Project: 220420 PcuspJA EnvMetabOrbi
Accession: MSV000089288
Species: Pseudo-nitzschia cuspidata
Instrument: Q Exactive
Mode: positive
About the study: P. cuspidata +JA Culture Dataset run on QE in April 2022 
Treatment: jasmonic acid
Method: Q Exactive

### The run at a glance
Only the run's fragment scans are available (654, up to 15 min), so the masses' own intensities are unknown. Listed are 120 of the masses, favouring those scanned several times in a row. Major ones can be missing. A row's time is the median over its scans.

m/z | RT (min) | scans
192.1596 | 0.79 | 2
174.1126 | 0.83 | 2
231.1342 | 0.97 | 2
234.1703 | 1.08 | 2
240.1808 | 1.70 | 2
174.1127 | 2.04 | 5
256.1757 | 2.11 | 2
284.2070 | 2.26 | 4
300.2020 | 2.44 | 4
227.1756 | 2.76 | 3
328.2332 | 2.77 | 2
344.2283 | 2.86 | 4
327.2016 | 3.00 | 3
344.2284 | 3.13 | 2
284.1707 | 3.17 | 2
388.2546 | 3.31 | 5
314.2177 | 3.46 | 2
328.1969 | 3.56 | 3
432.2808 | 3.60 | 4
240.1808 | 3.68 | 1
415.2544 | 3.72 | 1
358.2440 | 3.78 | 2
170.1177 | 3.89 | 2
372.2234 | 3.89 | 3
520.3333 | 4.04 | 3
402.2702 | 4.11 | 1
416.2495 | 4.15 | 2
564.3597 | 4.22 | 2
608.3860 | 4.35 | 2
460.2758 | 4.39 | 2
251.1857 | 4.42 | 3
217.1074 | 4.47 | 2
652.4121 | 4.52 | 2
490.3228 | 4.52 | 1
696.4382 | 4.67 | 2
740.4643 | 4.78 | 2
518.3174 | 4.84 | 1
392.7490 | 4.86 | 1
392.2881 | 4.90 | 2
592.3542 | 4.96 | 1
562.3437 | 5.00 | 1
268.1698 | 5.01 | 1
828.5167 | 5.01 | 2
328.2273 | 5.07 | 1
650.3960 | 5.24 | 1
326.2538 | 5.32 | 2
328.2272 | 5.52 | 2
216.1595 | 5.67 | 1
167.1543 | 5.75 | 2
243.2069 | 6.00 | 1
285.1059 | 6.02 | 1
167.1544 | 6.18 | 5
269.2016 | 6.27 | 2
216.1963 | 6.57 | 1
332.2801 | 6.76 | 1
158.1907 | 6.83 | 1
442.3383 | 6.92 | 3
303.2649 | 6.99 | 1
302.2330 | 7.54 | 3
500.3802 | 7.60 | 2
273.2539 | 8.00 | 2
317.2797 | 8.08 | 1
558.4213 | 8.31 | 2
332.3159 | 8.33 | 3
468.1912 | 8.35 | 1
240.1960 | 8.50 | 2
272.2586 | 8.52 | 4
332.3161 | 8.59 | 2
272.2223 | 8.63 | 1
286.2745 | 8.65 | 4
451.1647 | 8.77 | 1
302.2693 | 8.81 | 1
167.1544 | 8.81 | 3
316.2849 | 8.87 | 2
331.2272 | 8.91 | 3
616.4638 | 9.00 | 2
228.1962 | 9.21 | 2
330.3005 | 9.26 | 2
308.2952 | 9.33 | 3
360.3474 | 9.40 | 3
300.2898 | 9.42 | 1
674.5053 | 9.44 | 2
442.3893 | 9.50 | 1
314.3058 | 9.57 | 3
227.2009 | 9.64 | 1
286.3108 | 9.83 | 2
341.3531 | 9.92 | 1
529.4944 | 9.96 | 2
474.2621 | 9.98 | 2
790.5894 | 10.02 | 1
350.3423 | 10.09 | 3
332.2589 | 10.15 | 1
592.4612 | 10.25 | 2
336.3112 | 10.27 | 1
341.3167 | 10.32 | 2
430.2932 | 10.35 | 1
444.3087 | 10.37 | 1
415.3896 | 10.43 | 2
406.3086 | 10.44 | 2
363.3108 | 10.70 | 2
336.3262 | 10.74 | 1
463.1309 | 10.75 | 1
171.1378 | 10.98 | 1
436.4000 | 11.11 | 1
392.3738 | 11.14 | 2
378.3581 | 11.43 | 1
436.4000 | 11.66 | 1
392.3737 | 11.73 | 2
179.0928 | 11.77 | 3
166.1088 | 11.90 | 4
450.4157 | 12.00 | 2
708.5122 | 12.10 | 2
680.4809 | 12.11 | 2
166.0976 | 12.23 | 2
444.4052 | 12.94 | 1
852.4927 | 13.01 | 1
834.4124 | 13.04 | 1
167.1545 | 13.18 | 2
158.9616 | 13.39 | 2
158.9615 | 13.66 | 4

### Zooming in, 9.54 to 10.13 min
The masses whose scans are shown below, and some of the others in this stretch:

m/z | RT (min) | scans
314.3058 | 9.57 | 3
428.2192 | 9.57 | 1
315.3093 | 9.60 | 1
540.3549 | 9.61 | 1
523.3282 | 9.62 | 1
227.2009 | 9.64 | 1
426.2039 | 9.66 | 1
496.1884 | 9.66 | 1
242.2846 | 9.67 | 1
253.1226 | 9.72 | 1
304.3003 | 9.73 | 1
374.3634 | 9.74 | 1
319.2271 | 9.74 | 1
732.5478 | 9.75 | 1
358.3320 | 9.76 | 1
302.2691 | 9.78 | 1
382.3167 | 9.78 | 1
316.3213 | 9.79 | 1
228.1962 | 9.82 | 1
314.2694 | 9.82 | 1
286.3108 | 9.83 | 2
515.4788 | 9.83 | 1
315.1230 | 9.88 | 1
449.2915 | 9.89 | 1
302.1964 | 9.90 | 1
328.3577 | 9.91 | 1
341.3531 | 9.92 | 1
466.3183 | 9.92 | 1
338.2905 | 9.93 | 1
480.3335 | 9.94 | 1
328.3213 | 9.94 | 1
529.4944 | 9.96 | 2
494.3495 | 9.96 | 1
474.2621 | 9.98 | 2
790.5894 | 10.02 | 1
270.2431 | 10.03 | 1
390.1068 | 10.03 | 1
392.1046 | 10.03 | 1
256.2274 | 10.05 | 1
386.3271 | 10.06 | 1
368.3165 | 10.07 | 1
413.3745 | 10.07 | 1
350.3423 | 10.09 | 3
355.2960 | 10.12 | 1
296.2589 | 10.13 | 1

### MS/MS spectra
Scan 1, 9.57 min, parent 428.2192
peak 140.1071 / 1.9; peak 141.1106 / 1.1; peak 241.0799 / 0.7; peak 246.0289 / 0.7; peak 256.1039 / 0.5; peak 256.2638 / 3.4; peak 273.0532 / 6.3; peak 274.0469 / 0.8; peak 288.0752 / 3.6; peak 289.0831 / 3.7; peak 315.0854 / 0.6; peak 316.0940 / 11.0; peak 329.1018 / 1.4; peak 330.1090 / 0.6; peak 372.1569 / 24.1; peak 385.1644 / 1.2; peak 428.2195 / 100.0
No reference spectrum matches. Tentative formulas, best first: C23H30N3O5+, score 0.10. Mass differences fit C4H8 to 372.1569. Small ions: 140.1071 C8H14NO+.

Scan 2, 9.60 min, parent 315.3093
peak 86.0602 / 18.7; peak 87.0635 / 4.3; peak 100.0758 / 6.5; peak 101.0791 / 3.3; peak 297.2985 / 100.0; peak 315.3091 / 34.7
Ion formula C19H40NO2+; adduct and structure open. The selected precursor is its M+1 isotope peak.

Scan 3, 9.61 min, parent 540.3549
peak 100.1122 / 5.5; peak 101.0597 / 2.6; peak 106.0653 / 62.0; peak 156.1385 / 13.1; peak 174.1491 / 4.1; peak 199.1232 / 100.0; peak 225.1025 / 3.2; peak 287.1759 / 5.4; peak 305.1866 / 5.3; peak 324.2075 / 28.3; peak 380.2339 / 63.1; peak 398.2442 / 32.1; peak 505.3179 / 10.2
Ion formula probably C30H46N5O4+.
Peak assignments: 505.3179: C30H41N4O3+ | 398.2442: C23H32N3O3+ | 380.2339: C23H30N3O2+ | 324.2075: C20H26N3O+ | 305.1866: C17H25N2O3+ | 287.1759: C17H23N2O2+ | 199.1232: C13H15N2+ | 174.1491: C9H20NO2+ | 156.1385: C9H18NO+ | 106.0653: C7H8N+ | 100.1122: C6H14N+

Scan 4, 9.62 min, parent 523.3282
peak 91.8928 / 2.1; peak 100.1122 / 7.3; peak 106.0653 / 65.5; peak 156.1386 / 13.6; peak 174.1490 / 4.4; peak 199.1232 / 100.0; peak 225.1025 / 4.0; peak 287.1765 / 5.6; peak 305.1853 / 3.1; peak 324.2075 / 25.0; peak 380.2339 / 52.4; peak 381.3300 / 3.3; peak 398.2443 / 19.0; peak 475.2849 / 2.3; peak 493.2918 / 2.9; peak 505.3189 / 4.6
Ion formula probably C30H43N4O4+. This ion alone may not settle the call.
Peak assignments: 505.3189: C30H41N4O3+ | 398.2443: C23H32N3O3+ | 380.2339: C23H30N3O2+ | 324.2075: C20H26N3O+ | 287.1765: C17H23N2O2+ | 199.1232: C13H15N2+ | 174.1490: C9H20NO2+ | 156.1386: C9H18NO+ | 106.0653: C7H8N+ | 100.1122: C6H14N+

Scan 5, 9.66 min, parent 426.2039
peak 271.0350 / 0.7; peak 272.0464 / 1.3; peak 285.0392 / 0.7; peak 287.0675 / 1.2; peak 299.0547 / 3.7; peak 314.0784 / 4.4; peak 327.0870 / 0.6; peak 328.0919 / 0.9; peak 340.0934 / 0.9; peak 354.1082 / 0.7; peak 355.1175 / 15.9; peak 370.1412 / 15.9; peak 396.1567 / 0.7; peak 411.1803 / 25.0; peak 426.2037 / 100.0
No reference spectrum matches. Tentative formulas, best first: C23H28N3O5+, score 0.13. Mass differences fit C4H8 to 370.1412.

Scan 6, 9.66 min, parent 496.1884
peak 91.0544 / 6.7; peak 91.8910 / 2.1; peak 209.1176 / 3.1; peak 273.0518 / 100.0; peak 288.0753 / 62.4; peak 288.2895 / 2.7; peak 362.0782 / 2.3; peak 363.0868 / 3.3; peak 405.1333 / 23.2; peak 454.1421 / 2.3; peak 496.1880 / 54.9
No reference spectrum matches. Tentative formulas, best first: C27H31NO6P+, score 0.35. Small ions: 91.0544 C7H7+.

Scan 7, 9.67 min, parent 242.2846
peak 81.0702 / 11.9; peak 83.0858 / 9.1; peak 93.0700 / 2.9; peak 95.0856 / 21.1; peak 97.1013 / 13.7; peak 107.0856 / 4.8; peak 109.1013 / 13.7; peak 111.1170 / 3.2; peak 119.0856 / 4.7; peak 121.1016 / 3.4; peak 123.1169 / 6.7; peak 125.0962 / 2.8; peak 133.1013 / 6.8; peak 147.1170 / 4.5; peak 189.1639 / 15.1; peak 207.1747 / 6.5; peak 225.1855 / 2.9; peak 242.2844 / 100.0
Ion formula probably C16H36N+.

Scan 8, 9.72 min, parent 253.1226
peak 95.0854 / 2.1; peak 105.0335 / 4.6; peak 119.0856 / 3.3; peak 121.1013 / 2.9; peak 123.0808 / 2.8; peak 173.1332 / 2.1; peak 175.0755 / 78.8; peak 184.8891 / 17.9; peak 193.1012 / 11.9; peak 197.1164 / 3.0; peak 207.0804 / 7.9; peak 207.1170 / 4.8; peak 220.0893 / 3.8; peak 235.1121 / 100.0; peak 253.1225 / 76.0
C17H17O2+; most likely C17H16O2 as [M+H]+. No structure assigned.
Peak assignments: 253.1225: C17H17O2+ precursor | 235.1121: C17H15O+ | 207.1170: C16H15+ | 207.0804: C15H11O+ | 193.1012: C15H13+ | 175.0755: C11H11O2+ | 105.0335: C7H5O+

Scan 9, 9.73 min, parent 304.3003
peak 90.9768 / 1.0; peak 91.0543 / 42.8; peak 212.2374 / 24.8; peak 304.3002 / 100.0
[M]+ of C21H38N: Benzododecinium, CCCCCCCCCCCC[N+](C)(C)Cc1ccccc1, or an isomer much like it. Class: Benzene and substituted derivatives.
Peak assignments: 304.3002: C21H38N+ precursor | 212.2374: C14H30N+ | 91.0543: C7H7+

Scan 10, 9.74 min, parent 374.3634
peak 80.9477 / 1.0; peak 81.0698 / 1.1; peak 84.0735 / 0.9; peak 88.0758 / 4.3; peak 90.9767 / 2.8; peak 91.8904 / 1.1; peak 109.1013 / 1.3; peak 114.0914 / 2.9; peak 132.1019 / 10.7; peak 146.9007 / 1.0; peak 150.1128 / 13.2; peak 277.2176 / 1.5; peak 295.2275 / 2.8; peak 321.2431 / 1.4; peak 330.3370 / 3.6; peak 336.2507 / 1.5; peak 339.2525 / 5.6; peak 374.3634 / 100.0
Ion formula probably C22H48NO3+.
Peak assignments: 374.3634: C22H48NO3+ precursor | 330.3370: C20H44NO2+ | 150.1128: C6H16NO3+ | 132.1019: C6H14NO2+ | 114.0914: C6H12NO+ | 109.1013: C8H13+ | 88.0758: C4H10NO+ | 81.0698: C6H9+

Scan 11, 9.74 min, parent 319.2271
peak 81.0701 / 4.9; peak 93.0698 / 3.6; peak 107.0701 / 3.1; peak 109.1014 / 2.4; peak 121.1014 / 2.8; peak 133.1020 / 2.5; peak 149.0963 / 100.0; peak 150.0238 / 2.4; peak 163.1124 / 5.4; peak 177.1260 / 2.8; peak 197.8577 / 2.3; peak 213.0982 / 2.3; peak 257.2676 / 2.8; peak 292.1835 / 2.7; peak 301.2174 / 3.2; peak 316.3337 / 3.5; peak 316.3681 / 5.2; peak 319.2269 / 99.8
Ion formula C20H31O3+; adduct and structure open.
Peak assignments: 319.2269: C20H31O3+ precursor | 163.1124: C11H15O+ | 149.0963: C10H13O+ | 81.0701: C6H9+

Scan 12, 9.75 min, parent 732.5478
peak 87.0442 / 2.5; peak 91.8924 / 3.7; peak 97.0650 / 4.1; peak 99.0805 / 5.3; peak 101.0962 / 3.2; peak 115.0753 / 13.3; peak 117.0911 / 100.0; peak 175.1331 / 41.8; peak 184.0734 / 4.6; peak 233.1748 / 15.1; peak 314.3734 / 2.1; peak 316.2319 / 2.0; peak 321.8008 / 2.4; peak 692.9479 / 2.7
Likely PPG (12), CC(O)COC(C)COC(C)COC(C)COC(C)COC(C)COC(C)COC(C)COC(C)COC(C)COC(C)COC(C)CO (C36H74O13, [M+NH4]+). Class: Organooxygen compounds.
Ranked candidates for C36H74O13 [M+NH4]+: PPG (12), CC(O)COC(C)COC(C)COC(C)COC(C)COC(C)COC(C)COC(C)COC(C)COC(C)COC(C)COC(C)CO (0.89) | none of these (0.11)
Peak assignments: 233.1748: C12H25O4+ | 175.1331: C9H19O3+ | 117.0911: C6H13O2+ | 115.0753: C6H11O2+ | 99.0805: C6H11O+ | 97.0650: C6H9O+

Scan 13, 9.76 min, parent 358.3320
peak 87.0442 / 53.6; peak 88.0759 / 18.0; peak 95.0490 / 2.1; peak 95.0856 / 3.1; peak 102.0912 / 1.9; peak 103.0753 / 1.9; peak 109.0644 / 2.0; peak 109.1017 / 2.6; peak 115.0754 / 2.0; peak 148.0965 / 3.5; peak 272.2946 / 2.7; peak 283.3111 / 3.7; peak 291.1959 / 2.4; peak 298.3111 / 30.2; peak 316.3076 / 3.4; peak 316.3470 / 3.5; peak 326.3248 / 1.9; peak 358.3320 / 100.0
Ion formula probably C21H44NO3+.
Ranked candidates for C21H43NO3 [M+H]+: CCCCCCCCCCCCCCCN(CCO)CCOC(C)=O (in silico) (0.10) | none of these (0.90)
Peak assignments: 358.3320: C21H44NO3+ precursor | 298.3111: C19H40NO+ | 272.2946: C17H38NO+ | 148.0965: C6H14NO3+ | 109.1017: C8H13+ | 95.0856: C7H11+ | 88.0759: C4H10NO+ | 87.0442: C4H7O2+

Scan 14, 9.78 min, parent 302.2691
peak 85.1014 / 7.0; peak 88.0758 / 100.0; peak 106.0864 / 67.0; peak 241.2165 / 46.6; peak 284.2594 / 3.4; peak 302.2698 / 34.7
C17H36NO3+; most likely C17H35NO3 as [M+H]+. No structure assigned. Class: Fatty Acyls.
Ranked candidates for C17H35NO3 [M+H]+: N,N-bis(2-hydroxyethyl)tridecanamide, CCCCCCCCCCCCC(=O)N(CCO)CCO (0.48) | 2-(2-hydroxyethylamino)ethyl tridecanoate, CCCCCCCCCCCCC(=O)OCCNCCO (0.06) | none of these (0.46)
Peak assignments: 302.2698: C17H36NO3+ precursor | 241.2165: C15H29O2+ | 106.0864: C4H12NO2+ | 88.0758: C4H10NO+ | 85.1014: C6H13+

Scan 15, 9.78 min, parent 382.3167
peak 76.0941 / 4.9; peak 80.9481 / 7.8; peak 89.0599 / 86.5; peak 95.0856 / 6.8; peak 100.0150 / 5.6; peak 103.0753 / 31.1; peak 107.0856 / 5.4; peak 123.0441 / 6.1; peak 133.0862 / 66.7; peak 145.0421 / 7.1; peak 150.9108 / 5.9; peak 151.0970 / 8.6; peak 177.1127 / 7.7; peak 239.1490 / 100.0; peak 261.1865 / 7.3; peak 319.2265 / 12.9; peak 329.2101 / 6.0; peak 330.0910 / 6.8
C19H44NO6+; most likely C19H40O6 as [M+NH4]+. No structure assigned. Class: Organooxygen compounds.
Peak assignments: 239.1490: C10H23O6+ | 177.1127: C8H17O4+ | 151.0970: C6H15O4+ | 133.0862: C6H13O3+ | 123.0441: C7H7O2+ | 107.0856: C8H11+ | 103.0753: C5H11O2+ | 95.0856: C7H11+ | 89.0599: C4H9O2+

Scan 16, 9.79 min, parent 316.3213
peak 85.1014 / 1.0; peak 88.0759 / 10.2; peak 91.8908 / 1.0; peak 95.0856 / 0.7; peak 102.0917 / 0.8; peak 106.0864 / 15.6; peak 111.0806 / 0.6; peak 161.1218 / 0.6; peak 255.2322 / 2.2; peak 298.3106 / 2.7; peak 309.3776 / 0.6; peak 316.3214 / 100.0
Ion formula C19H42NO2+; adduct and structure open.
Peak assignments: 316.3214: C19H42NO2+ precursor | 298.3106: C19H40NO+ | 95.0856: C7H11+ | 85.1014: C6H13+

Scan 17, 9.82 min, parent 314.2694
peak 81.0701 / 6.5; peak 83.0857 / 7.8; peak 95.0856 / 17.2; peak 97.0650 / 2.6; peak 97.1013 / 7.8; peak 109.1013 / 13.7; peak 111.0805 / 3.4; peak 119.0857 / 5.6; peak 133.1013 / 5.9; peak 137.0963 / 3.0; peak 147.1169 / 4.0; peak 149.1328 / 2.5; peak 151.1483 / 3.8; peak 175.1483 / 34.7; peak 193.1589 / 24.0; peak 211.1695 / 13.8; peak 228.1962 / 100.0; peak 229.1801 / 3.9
Ion formula probably C18H36NO3+. This spectrum alone may not be enough to confirm it.
Peak assignments: 228.1962: C13H26NO2+ | 211.1695: C13H23O2+ | 147.1169: C11H15+ | 133.1013: C10H13+ | 119.0857: C9H11+ | 109.1013: C8H13+ | 97.1013: C7H13+ | 95.0856: C7H11+ | 83.0857: C6H11+ | 81.0701: C6H9+

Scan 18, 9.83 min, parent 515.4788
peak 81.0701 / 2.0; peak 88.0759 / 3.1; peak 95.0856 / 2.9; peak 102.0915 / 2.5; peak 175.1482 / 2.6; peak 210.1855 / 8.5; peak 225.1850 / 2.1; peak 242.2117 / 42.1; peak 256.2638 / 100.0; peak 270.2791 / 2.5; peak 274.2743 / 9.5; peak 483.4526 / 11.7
Ion formula probably C30H63N2O4+.
Peak assignments: 483.4526: C29H59N2O3+ | 274.2743: C16H36NO2+ | 256.2638: C16H34NO+ | 242.2117: C14H28NO2+ | 210.1855: C13H24NO+

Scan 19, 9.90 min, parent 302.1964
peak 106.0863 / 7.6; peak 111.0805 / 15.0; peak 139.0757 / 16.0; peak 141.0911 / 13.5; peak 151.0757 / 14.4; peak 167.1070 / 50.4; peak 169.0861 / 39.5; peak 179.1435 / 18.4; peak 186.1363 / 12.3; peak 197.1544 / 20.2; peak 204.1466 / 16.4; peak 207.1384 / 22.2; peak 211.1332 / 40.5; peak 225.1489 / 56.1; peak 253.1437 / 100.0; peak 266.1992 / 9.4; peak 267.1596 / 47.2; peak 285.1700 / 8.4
Ion formula C15H28NO5+; adduct and structure open.
Peak assignments: 285.1700: C15H25O5+ | 267.1596: C15H23O4+ | 253.1437: C14H21O4+ | 225.1489: C13H21O3+ | 211.1332: C12H19O3+ | 207.1384: C13H19O2+ | 197.1544: C12H21O2+ | 179.1435: C12H19O+ | 169.0861: C9H13O3+ | 167.1070: C10H15O2+ | 151.0757: C9H11O2+ | 141.0911: C8H13O2+ | 139.0757: C8H11O2+ | 111.0805: C7H11O+

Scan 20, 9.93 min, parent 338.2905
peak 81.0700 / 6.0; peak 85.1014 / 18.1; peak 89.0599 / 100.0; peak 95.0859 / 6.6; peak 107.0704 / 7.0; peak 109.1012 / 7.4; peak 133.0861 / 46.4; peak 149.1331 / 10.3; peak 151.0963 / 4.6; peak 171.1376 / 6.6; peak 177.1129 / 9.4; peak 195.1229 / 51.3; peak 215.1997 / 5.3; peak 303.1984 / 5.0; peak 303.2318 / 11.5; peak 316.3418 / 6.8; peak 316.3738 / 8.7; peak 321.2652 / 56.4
C17H40NO5+; most likely C17H36O5 as [M+NH4]+. No structure assigned. Class: Organooxygen compounds.
Ranked candidates for C17H36O5 [M+NH4]+: 2-[2-[2-(2-nonoxyethoxy)ethoxy]ethoxy]ethanol, CCCCCCCCCOCCOCCOCCOCCO (0.34) | 2-[2-[2-[2-(7-methyloctoxy)ethoxy]ethoxy]ethoxy]ethanol, CC(C)CCCCCCOCCOCCOCCOCCO (0.06) | none of these (0.60)
Peak assignments: 195.1229: C8H19O5+ | 171.1376: C10H19O2+ | 151.0963: C6H15O4+ | 149.1331: C11H17+ | 109.1012: C8H13+ | 107.0704: C4H11O3+ | 95.0859: C7H11+ | 85.1014: C6H13+ | 81.0700: C6H9+

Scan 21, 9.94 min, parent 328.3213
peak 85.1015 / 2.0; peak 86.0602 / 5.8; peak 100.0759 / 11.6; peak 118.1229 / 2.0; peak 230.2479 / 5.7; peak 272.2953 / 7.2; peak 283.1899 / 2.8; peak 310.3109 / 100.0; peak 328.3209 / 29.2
C20H42NO2+; most likely C20H41NO2 as [M+H]+. No structure assigned.
Peak assignments: 328.3209: C20H42NO2+ precursor | 310.3109: C20H40NO+ | 272.2953: C17H38NO+ | 230.2479: C14H32NO+ | 100.0759: C5H10NO+ | 86.0602: C4H8NO+

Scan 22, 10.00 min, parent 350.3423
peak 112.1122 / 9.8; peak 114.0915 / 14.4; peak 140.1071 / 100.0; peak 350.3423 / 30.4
C23H44NO+; most likely C23H43NO as [M+H]+. No structure assigned.
Peak assignments: 350.3423: C23H44NO+ precursor | 140.1071: C8H14NO+ | 114.0915: C6H12NO+ | 112.1122: C7H14N+

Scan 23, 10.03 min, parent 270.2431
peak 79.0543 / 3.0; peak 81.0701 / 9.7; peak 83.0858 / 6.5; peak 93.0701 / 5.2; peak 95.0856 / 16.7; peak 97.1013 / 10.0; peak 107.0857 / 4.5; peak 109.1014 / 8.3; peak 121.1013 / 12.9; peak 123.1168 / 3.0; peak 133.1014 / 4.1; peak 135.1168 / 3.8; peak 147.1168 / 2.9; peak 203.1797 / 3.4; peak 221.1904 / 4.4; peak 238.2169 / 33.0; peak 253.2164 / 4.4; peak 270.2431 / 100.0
C16H32NO2+; most likely C16H31NO2 as [M+H]+. No structure assigned.
Ranked candidates for C16H31NO2 [M+H]+: COC(=O)CCCCCCCC=CCCCCCN (in silico) (0.11) | none of these (0.89)
Peak assignments: 270.2431: C16H32NO2+ precursor | 253.2164: C16H29O2+ | 238.2169: C15H28NO+ | 221.1904: C15H25O+ | 203.1797: C15H23+ | 147.1168: C11H15+ | 135.1168: C10H15+ | 133.1014: C10H13+ | 123.1168: C9H15+ | 121.1013: C9H13+ | 109.1014: C8H13+ | 107.0857: C8H11+ | 97.1013: C7H13+ | 95.0856: C7H11+ | 93.0701: C7H9+ | 83.0858: C6H11+ | 81.0701: C6H9+ | 79.0543: C6H7+

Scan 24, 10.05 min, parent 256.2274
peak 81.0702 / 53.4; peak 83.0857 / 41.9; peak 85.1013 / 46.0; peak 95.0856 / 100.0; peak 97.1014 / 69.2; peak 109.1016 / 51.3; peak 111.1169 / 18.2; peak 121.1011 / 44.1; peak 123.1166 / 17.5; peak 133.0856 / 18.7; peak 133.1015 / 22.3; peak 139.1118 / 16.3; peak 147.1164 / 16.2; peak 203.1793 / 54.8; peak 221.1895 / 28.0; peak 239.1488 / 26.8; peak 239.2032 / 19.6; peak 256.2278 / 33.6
Ion formula C15H30NO2+; adduct and structure open.
Peak assignments: 256.2278: C15H30NO2+ precursor | 221.1895: C15H25O+ | 203.1793: C15H23+ | 139.1118: C9H15O+ | 133.1015: C10H13+ | 123.1166: C9H15+ | 121.1011: C9H13+ | 111.1169: C8H15+ | 109.1016: C8H13+ | 97.1014: C7H13+ | 95.0856: C7H11+ | 85.1013: C6H13+ | 83.0857: C6H11+ | 81.0702: C6H9+

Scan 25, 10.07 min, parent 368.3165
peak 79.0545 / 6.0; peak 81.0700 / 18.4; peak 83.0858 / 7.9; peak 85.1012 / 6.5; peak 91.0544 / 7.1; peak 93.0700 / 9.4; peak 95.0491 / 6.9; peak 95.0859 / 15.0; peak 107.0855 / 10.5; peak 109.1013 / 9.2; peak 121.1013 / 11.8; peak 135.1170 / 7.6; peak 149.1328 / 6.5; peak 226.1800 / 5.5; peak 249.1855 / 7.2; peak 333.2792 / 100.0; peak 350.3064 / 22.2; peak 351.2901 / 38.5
Ion formula C22H42NO3+; adduct and structure open.
Peak assignments: 351.2901: C22H39O3+ | 350.3064: C22H40NO2+ | 333.2792: C22H37O2+ | 226.1800: C13H24NO2+ | 149.1328: C11H17+ | 135.1170: C10H15+ | 121.1013: C9H13+ | 109.1013: C8H13+ | 107.0855: C8H11+ | 95.0859: C7H11+ | 95.0491: C6H7O+ | 93.0700: C7H9+ | 91.0544: C7H7+ | 85.1012: C6H13+ | 83.0858: C6H11+ | 81.0700: C6H9+ | 79.0545: C6H7+

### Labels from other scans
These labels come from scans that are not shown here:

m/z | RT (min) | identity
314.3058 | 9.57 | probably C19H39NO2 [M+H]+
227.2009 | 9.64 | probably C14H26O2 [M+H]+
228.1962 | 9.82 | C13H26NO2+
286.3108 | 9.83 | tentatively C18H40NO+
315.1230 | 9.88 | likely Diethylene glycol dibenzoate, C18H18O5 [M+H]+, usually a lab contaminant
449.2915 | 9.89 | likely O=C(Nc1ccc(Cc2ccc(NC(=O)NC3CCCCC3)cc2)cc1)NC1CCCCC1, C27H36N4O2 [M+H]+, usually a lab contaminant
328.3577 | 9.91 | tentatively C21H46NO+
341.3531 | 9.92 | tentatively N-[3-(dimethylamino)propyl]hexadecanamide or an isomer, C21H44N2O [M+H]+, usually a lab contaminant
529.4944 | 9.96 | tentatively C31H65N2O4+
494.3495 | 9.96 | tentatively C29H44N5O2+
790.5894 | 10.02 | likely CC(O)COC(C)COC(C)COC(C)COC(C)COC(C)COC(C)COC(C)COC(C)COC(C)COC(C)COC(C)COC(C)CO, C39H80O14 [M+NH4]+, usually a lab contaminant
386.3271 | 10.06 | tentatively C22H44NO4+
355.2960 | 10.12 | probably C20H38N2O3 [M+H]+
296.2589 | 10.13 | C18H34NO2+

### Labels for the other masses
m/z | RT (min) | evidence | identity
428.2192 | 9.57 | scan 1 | unknown
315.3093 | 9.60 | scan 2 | perhaps an isotope peak of C19H40NO2+
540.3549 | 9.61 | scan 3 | tentatively C30H46N5O4+
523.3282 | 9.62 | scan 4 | tentatively C30H43N4O4+
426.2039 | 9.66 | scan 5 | unknown
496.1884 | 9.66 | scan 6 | unknown
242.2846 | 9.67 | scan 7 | tentatively C16H36N+
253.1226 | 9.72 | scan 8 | probably C17H16O2 [M+H]+
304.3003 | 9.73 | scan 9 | Benzododecinium or an isomer, C21H38N [M]+, usually a lab contaminant
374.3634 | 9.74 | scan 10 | tentatively C22H48NO3+
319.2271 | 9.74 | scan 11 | C20H31O3+
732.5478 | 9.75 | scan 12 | likely PPG (12), C36H74O13 [M+NH4]+, usually a lab contaminant
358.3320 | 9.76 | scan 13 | tentatively C21H44NO3+
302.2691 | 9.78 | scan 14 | probably C17H35NO3 [M+H]+
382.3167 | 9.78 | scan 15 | probably C19H40O6 [M+NH4]+
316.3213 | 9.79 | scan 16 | C19H42NO2+
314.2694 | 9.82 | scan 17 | tentatively C18H36NO3+
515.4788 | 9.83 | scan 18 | tentatively C30H63N2O4+
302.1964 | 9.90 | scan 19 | C15H28NO5+
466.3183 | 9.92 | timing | probably [M+NH4]+ of the molecule that gives 449.2915 (C27H36N4O2), usually a lab contaminant
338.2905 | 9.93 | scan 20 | probably C17H36O5 [M+NH4]+
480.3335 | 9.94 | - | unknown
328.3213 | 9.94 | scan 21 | probably C20H41NO2 [M+H]+
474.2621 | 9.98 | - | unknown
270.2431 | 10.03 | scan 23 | probably C16H31NO2 [M+H]+
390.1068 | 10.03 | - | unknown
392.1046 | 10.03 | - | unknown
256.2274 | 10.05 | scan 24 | C15H30NO2+
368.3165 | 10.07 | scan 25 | C22H42NO3+
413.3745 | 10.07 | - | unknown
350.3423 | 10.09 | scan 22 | probably C23H43NO [M+H]+

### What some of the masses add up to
- At 9.89 min, 2 masses probably come from one molecule, likely O=C(Nc1ccc(Cc2ccc(NC(=O)NC3CCCCC3)cc2)cc1)NC1CCCCC1 (C27H36N4O2), usually a lab contaminant: 449.2915 [M+H]+ and 466.3183 [M+NH4]+.